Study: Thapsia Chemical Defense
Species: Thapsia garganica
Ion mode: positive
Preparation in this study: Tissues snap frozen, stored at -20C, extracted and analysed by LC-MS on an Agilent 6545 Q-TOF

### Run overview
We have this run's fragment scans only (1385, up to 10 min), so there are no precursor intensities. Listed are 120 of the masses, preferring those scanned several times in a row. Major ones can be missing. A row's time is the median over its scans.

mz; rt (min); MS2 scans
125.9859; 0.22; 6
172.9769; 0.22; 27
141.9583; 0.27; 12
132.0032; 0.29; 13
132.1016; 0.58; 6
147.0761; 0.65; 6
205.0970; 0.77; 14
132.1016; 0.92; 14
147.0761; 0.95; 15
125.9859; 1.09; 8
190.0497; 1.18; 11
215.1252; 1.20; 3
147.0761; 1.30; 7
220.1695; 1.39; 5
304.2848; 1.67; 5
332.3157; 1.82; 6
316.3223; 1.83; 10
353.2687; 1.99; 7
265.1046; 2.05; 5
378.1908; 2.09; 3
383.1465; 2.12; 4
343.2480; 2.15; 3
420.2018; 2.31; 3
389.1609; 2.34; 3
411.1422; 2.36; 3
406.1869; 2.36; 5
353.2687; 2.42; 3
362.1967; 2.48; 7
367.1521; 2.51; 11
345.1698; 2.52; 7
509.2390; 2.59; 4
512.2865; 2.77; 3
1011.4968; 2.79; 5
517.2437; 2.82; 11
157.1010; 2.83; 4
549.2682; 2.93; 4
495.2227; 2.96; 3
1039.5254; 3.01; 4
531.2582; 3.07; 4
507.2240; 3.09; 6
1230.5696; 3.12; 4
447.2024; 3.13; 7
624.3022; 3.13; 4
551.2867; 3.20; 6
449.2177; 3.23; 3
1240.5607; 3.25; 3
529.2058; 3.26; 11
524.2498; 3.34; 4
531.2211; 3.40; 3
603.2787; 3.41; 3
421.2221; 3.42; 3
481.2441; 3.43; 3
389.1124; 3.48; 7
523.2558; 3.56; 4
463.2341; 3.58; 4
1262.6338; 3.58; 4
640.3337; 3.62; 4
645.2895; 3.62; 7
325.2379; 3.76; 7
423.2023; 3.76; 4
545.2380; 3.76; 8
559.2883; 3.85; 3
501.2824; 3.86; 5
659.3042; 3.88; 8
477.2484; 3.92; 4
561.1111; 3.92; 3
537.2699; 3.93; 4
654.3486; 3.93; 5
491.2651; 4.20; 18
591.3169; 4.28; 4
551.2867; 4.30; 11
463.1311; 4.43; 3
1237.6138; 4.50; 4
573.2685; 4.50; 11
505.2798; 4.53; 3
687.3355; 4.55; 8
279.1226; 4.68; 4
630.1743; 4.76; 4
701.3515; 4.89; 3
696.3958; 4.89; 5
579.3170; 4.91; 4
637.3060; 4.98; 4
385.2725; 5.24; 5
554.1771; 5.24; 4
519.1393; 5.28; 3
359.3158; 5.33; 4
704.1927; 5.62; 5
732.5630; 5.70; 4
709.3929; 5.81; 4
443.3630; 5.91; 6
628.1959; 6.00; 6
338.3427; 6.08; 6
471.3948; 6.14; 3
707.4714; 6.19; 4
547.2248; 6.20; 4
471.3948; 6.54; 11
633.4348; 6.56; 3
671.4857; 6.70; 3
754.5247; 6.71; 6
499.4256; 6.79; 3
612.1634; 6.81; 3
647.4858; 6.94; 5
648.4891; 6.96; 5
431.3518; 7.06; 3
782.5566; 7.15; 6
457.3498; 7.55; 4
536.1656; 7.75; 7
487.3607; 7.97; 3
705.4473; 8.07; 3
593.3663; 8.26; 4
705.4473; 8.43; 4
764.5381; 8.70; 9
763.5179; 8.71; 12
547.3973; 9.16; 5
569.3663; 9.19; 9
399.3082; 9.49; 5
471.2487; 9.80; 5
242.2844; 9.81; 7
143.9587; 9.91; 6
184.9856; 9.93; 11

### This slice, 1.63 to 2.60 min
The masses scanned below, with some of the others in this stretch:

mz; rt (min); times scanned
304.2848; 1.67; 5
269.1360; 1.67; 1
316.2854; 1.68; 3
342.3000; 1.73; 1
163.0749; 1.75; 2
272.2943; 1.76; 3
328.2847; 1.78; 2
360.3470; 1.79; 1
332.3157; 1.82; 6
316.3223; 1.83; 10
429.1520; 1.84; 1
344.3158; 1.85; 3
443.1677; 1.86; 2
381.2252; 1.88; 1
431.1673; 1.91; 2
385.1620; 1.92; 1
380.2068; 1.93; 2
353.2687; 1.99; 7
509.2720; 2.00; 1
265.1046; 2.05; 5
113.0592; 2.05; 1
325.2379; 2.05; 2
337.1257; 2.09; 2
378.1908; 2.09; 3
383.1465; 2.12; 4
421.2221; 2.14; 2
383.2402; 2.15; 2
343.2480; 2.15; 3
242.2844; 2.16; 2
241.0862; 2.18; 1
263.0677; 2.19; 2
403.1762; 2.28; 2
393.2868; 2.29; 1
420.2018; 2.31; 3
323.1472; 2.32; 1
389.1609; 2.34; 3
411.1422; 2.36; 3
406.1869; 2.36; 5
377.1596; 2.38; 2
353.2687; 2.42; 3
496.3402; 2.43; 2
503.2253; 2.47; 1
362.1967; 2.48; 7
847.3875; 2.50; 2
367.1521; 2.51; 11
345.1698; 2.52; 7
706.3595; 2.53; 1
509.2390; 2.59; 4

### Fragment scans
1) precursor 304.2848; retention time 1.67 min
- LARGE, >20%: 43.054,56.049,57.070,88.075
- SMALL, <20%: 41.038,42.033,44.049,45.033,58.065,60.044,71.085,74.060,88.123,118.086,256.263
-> Composition C17H38NO3+; not identified further. (p = 0.98). Likely class: Organonitrogen compounds.
Chance of each structure: dodecyl-bis(2-hydroxyethyl)-(hydroxymethyl)azanium, CCCCCCCCCCCC[N+](CO)(CCO)CCO as [M]+ (0.18); N,N-bis(2-hydroxyethyl)tridecan-1-amine oxide, CCCCCCCCCCCCC[N+]([O-])(CCO)CCO as [M+H]+ (0.05); CCCCCCCCCCCCO[N+](C)(CCO)CCO as [M]+ (in silico) (0.04); none of these (0.73)
Peak formulas, by exact mass: m/z 41.038 C3H5+; m/z 42.033 C2H4N+; m/z 43.054 C3H7+; m/z 44.049 C2H6N+; m/z 45.033 C2H5O+; m/z 56.049 C3H6N+; m/z 57.070 C4H9+; m/z 58.065 C3H8N+; m/z 71.085 C5H11+; m/z 74.060 C3H8NO+; m/z 88.075 C4H10NO+; m/z 118.086 C5H12NO2+; m/z 256.263 C16H34NO+ loss of CH4O2

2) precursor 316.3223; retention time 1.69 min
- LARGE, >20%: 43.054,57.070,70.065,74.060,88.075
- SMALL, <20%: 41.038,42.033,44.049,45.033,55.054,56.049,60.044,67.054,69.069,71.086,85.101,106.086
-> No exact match. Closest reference: 2,2'-(Tetradecylimino)diethanol, CCCCCCCCCCCCCCN(CCO)CCO ([M+H]+ 302.3054), shifted by +14.0157 (+CH2). Likely C19H41NO2, observed as [M+H]+. Suggests one more CH2 (methylated form or homolog). The formula is firmer than the structure.
Peak formulas, by exact mass: m/z 41.038 C3H5+; m/z 42.033 C2H4N+; m/z 43.054 C3H7+; m/z 44.049 C2H6N+; m/z 45.033 C2H5O+; m/z 55.054 C4H7+; m/z 56.049 C3H6N+; m/z 57.070 C4H9+; m/z 60.044 C2H6NO+; m/z 69.069 C5H9+; m/z 70.065 C4H8N+; m/z 71.086 C5H11+; m/z 74.060 C3H8NO+; m/z 85.101 C6H13+; m/z 88.075 C4H10NO+; m/z 106.086 C4H12NO2+

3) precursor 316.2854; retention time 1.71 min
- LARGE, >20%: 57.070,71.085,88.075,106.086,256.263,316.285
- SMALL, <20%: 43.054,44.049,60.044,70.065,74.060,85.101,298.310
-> C18H38NO3+; most likely C18H37NO3 as [M+H]+. No structure assigned. (p = 0.71).
Chance of each structure for C18H37NO3 [M+H]+: N,N-bis(2-hydroxyethyl)tetradecanamide, CCCCCCCCCCCCCC(=O)N(CCO)CCO (0.25); none of these (0.75)
Peak formulas, by exact mass: m/z 43.054 C3H7+; m/z 57.070 C4H9+; m/z 60.044 C2H6NO+; m/z 70.065 C4H8N+; m/z 71.085 C5H11+; m/z 74.060 C3H8NO+; m/z 85.101 C6H13+; m/z 88.075 C4H10NO+; m/z 106.086 C4H12NO2+; m/z 256.263 C16H34NO+ loss of C2H4O2; m/z 316.285 C18H38NO3+ (precursor)

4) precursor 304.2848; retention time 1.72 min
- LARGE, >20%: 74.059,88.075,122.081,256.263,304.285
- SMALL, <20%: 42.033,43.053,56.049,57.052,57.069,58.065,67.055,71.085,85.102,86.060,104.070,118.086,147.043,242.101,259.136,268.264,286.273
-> Composition C17H38NO3+; not identified further. (p = 0.98). Likely class: Organonitrogen compounds.
Peak formulas, by exact mass: m/z 43.053 C3H7+; m/z 56.049 C3H6N+; m/z 57.069 C4H9+; m/z 58.065 C3H8N+; m/z 71.085 C5H11+; m/z 74.059 C3H8NO+; m/z 85.102 C6H13+; m/z 86.060 C4H8NO+; m/z 88.075 C4H10NO+; m/z 118.086 C5H12NO2+; m/z 122.081 C4H12NO3+; m/z 256.263 C16H34NO+ loss of CH4O2; m/z 286.273 C17H36NO2+ loss of H2O; m/z 304.285 C17H38NO3+ (precursor)

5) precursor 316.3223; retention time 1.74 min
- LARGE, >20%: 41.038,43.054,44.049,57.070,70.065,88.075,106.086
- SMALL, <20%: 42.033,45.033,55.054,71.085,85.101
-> C19H42NO2+; most likely C19H41NO2 as [M+H]+. No structure assigned. (p = 0.94). Likely class: Organonitrogen compounds.
Chance of each structure for C19H41NO2 [M+H]+: 2-[2-hydroxyethyl(pentadecyl)amino]ethanol, CCCCCCCCCCCCCCCN(CCO)CCO (0.44); 2-[2-hydroxyethyl(13-methyltetradecyl)amino]ethanol, CC(C)CCCCCCCCCCCCN(CCO)CCO (0.04); none of these (0.52)
Peak formulas, by exact mass: m/z 41.038 C3H5+; m/z 42.033 C2H4N+; m/z 43.054 C3H7+; m/z 44.049 C2H6N+; m/z 45.033 C2H5O+; m/z 57.070 C4H9+; m/z 70.065 C4H8N+; m/z 71.085 C5H11+; m/z 88.075 C4H10NO+; m/z 106.086 C4H12NO2+

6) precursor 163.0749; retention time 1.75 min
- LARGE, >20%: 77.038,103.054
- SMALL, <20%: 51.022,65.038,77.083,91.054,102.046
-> [M+H]+ of C10H10O2; a weak lead is Methylcinnamate, COC(=O)C=Cc1ccccc1 or something close to it. (p = 0.54).
Chance of each structure for C10H10O2 [M+H]+: Methylcinnamate, COC(=O)C=Cc1ccccc1 (0.32); none of these (0.68)
Peak formulas, by exact mass: m/z 51.022 C4H3+; m/z 77.038 C6H5+ loss of C4H6O2; m/z 91.054 C7H7+ loss of C3H4O2; m/z 103.054 C8H7+ loss of C2H4O2

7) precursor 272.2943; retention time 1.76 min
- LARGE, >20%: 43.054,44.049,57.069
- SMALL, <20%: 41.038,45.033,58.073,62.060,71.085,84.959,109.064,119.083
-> C17H38NO+; most likely C17H37NO as [M+H]+. No structure assigned. (p = 0.92).
Chance of each structure for C17H37NO [M+H]+: CCCCCCCCCCCCCC(C)NCCO (in silico) (0.10); none of these (0.90)
Peak formulas, by exact mass: m/z 41.038 C3H5+; m/z 43.054 C3H7+; m/z 44.049 C2H6N+; m/z 45.033 C2H5O+; m/z 57.069 C4H9+; m/z 62.060 C2H8NO+; m/z 71.085 C5H11+

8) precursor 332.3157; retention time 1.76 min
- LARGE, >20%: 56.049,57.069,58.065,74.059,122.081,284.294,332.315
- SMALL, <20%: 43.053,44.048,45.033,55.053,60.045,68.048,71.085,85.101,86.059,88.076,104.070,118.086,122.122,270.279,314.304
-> Composition C19H42NO3+; not identified further. (p = 0.95). Likely class: Organonitrogen compounds.
Chance of each structure for C19H42NO3 [M]+: CCCCCCCCCCCCCCC[N+](O)(CCO)CCO (in silico) (0.15); none of these (0.85)
Peak formulas, by exact mass: m/z 43.053 C3H7+; m/z 44.048 C2H6N+; m/z 45.033 C2H5O+; m/z 56.049 C3H6N+; m/z 57.069 C4H9+; m/z 58.065 C3H8N+; m/z 71.085 C5H11+; m/z 74.059 C3H8NO+; m/z 85.101 C6H13+; m/z 86.059 C4H8NO+; m/z 88.076 C4H10NO+; m/z 104.070 C4H10NO2+; m/z 118.086 C5H12NO2+; m/z 122.081 C4H12NO3+; m/z 270.279 C17H36NO+ loss of C2H6O2; m/z 284.294 C18H38NO+ loss of CH4O2; m/z 314.304 C19H40NO2+ loss of H2O; m/z 332.315 C19H42NO3+ (precursor)

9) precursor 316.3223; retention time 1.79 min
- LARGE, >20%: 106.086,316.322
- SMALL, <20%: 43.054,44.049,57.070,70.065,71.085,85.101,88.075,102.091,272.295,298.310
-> Composition C19H42NO2+; not identified further. (p = 1.00).
Peak formulas, by exact mass: m/z 43.054 C3H7+; m/z 57.070 C4H9+; m/z 71.085 C5H11+; m/z 85.101 C6H13+; m/z 298.310 C19H40NO+ loss of H2O; m/z 316.322 C19H42NO2+ (precursor)

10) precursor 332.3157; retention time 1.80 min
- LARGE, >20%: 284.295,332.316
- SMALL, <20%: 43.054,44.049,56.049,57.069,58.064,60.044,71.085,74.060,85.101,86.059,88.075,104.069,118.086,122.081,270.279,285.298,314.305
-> Composition C19H42NO3+; not identified further. (p = 0.97). Likely class: Organonitrogen compounds.
Chance of each structure for C19H42NO3 [M]+: CCCCCCCCCCCCCCC[N+](O)(CCO)CCO (in silico) (0.14); none of these (0.86)
Peak formulas, by exact mass: m/z 43.054 C3H7+; m/z 56.049 C3H6N+; m/z 57.069 C4H9+; m/z 58.064 C3H8N+; m/z 71.085 C5H11+; m/z 74.060 C3H8NO+; m/z 85.101 C6H13+; m/z 86.059 C4H8NO+; m/z 88.075 C4H10NO+; m/z 118.086 C5H12NO2+; m/z 122.081 C4H12NO3+; m/z 270.279 C17H36NO+ loss of C2H6O2; m/z 284.295 C18H38NO+ loss of CH4O2; m/z 314.305 C19H40NO2+ loss of H2O; m/z 332.316 C19H42NO3+ (precursor)

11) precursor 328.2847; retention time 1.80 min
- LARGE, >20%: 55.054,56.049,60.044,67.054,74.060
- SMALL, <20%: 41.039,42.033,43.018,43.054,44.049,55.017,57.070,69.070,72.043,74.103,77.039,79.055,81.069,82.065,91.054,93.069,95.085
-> C19H38NO3+; most likely C19H37NO3 as [M+H]+. No structure assigned. (p = 0.97).
Peak formulas, by exact mass: m/z 41.039 C3H5+; m/z 42.033 C2H4N+; m/z 43.018 C2H3O+; m/z 43.054 C3H7+; m/z 55.017 C3H3O+; m/z 55.054 C4H7+; m/z 56.049 C3H6N+; m/z 60.044 C2H6NO+; m/z 67.054 C5H7+; m/z 69.070 C5H9+; m/z 72.043 C3H6NO+; m/z 74.060 C3H8NO+; m/z 77.039 C6H5+; m/z 79.055 C6H7+; m/z 81.069 C6H9+; m/z 82.065 C5H8N+; m/z 91.054 C7H7+; m/z 93.069 C7H9+; m/z 95.085 C7H11+

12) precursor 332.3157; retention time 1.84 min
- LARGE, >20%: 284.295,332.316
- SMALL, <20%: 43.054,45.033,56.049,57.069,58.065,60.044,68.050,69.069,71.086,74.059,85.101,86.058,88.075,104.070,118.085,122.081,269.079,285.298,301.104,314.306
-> Composition C19H42NO3+; not identified further. (p = 0.97). Likely class: Organonitrogen compounds.
Peak formulas, by exact mass: m/z 56.049 C3H6N+; m/z 57.069 C4H9+; m/z 58.065 C3H8N+; m/z 60.044 C2H6NO+; m/z 71.086 C5H11+; m/z 74.059 C3H8NO+; m/z 88.075 C4H10NO+; m/z 118.085 C5H12NO2+; m/z 122.081 C4H12NO3+; m/z 284.295 C18H38NO+ loss of CH4O2; m/z 314.306 C19H40NO2+ loss of H2O; m/z 332.316 C19H42NO3+ (precursor)

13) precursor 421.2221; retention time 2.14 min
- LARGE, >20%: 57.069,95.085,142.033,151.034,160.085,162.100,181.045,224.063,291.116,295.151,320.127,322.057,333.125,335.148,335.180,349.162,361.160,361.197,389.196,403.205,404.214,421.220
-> Best ion formula, uncertain: C23H33O7+. This spectrum alone may not be enough to confirm it. Much of the strong signal is not assigned to this ion.

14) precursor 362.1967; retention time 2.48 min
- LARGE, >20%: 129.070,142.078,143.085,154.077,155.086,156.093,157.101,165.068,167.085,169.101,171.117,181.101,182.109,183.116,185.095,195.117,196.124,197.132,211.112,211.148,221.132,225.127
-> Probably not a sample metabolite as such: calcium adduct ion, CaC16H34O6+. (p = 0.69)

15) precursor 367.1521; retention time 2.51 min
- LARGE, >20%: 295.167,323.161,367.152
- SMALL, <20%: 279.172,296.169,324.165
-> Best ion formula, uncertain: C20H24NaO5+. (p = 0.53).
Peak formulas, by exact mass: m/z 279.172 C18H24NaO+ loss of C2O4; m/z 323.161 C19H24NaO3+ loss of CO2; m/z 367.152 C20H24NaO5+ (precursor)

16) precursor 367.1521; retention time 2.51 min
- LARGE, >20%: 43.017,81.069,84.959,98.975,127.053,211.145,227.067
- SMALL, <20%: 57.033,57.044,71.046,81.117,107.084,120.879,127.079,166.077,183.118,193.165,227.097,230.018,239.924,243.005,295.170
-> Best ion formula, uncertain: C20H24NaO5+. A better scan would help confirm this. (p = 0.76).
Peak formulas, by exact mass: m/z 43.017 C2H3O+; m/z 57.033 C3H5O+; m/z 81.069 C6H9+; m/z 107.084 C8H11+; m/z 183.118 C14H15+; m/z 227.067 C12H12NaO3+; m/z 230.018 C10H7NaO5+•

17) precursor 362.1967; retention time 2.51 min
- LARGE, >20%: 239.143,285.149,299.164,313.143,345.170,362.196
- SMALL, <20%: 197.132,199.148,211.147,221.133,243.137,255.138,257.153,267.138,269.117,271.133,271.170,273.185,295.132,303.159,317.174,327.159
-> Probably not a sample metabolite as such: calcium adduct ion, CaC16H34O6+. (p = 0.81)

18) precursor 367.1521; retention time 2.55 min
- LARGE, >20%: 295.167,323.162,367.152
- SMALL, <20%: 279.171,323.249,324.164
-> Best ion formula, uncertain: C20H24NaO5+. (p = 0.53).
Peak formulas, by exact mass: m/z 323.162 C19H24NaO3+ loss of CO2; m/z 367.152 C20H24NaO5+ (precursor)

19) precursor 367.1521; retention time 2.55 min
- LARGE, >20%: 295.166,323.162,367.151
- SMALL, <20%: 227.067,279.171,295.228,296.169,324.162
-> Best ion formula, uncertain: C20H24NaO5+. (p = 0.53).
Peak formulas, by exact mass: m/z 279.171 C18H24NaO+ loss of C2O4; m/z 295.166 C18H24NaO2+ loss of C2O3; m/z 323.162 C19H24NaO3+ loss of CO2; m/z 367.151 C20H24NaO5+ (precursor)

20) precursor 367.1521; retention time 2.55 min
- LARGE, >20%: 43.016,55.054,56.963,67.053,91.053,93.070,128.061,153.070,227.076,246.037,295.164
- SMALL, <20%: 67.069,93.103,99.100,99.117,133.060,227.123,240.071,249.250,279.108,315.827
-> Best ion formula, uncertain: C20H24NaO5+. (p = 0.75).
Peak formulas, by exact mass: m/z 55.054 C4H7+; m/z 67.053 C5H7+; m/z 93.070 C7H9+; m/z 128.061 C10H8+•; m/z 153.070 C12H9+; m/z 295.164 C18H24NaO2+ loss of C2O3

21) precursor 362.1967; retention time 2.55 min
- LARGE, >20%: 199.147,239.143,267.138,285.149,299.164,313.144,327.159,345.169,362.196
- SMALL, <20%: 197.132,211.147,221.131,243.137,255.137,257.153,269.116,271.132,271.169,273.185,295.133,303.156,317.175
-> Probably not a sample metabolite as such: calcium adduct ion, CaC16H34O6+. (p = 0.81)

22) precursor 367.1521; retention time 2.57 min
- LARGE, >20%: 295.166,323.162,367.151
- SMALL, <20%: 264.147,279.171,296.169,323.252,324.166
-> Best ion formula, uncertain: C20H24NaO5+. (p = 0.53).
Peak formulas, by exact mass: m/z 279.171 C18H24NaO+ loss of C2O4; m/z 295.166 C18H24NaO2+ loss of C2O3; m/z 323.162 C19H24NaO3+ loss of CO2; m/z 367.151 C20H24NaO5+ (precursor)

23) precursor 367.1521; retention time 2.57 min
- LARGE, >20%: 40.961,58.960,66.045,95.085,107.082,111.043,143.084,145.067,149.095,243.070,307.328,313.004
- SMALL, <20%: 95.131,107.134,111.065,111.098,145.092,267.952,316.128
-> Best ion formula, uncertain: C20H24NaO5+. A better scan would help confirm this. Much of the strong signal is not assigned to this ion.

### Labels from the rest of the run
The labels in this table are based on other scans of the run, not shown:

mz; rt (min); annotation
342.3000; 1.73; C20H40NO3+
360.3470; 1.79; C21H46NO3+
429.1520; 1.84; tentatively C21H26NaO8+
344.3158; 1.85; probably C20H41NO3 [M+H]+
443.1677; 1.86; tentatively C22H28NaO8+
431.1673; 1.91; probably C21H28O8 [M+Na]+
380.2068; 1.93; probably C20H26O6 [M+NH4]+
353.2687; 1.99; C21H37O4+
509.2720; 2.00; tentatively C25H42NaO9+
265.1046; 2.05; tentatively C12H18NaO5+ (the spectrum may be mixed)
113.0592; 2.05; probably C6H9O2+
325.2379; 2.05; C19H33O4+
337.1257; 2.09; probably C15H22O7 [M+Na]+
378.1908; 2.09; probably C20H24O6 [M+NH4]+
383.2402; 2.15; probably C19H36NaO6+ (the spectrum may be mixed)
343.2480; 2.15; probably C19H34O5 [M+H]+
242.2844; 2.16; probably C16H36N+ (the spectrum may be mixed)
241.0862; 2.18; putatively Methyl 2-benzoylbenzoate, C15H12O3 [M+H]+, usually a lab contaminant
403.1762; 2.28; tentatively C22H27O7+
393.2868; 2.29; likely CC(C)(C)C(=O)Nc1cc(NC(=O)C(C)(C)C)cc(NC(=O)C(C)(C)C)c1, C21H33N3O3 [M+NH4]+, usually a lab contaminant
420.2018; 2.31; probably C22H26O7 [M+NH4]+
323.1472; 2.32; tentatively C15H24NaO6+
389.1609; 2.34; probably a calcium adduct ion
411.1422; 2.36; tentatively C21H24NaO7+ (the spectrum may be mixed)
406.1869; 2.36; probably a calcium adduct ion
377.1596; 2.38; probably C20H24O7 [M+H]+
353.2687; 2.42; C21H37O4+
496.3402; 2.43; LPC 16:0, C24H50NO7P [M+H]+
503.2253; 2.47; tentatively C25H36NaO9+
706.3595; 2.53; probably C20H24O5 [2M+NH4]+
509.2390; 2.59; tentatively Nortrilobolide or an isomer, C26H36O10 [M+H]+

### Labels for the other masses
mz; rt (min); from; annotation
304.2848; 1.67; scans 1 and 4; C17H38NO3+
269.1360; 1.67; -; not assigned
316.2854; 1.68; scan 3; probably C18H37NO3 [M+H]+
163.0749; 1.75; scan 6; tentatively Methylcinnamate or an isomer, C10H10O2 [M+H]+
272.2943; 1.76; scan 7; probably C17H37NO [M+H]+
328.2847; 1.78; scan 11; probably C19H37NO3 [M+H]+
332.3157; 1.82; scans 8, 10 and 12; C19H42NO3+
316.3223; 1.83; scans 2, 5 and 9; probably C19H41NO2 [M+H]+
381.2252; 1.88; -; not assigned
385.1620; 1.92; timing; probably [M+Na]+ of the molecule that gives 380.2068 (C20H26O6)
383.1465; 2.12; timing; probably [M+Na]+ of the molecule that gives 378.1908 (C20H24O6)
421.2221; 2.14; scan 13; tentatively C23H33O7+ (the spectrum may be mixed)
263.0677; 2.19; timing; probably [M+Na]+ of the molecule that gives 241.0862 (putatively Methyl 2-benzoylbenzoate), usually a lab contaminant
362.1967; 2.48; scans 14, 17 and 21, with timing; probably [M+NH4]+ of the molecule that gives 706.3595 (C20H24O5)
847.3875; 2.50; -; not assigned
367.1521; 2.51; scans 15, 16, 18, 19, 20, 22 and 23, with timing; probably [M+Na]+ of the molecule that gives 706.3595 (C20H24O5)
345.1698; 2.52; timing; probably [M+H]+ of the molecule that gives 706.3595 (C20H24O5)

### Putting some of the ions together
- At 1.93 min, 2 masses probably come from one molecule, C20H26O6: 380.2068 [M+NH4]+ and 385.1620 [M+Na]+.
- At 2.09 min, 2 masses probably come from one molecule, C20H24O6: 378.1908 [M+NH4]+ and 383.1465 [M+Na]+.
- At 2.18 min, 2 masses probably come from one molecule, putatively Methyl 2-benzoylbenzoate (C15H12O3), usually a lab contaminant: 241.0862 [M+H]+ and 263.0677 [M+Na]+.
- At 2.53 min, 4 masses probably come from one molecule, C20H24O5: 706.3595 [2M+NH4]+, 345.1698 [M+H]+, 367.1521 [M+Na]+ and 362.1967 [M+NH4]+.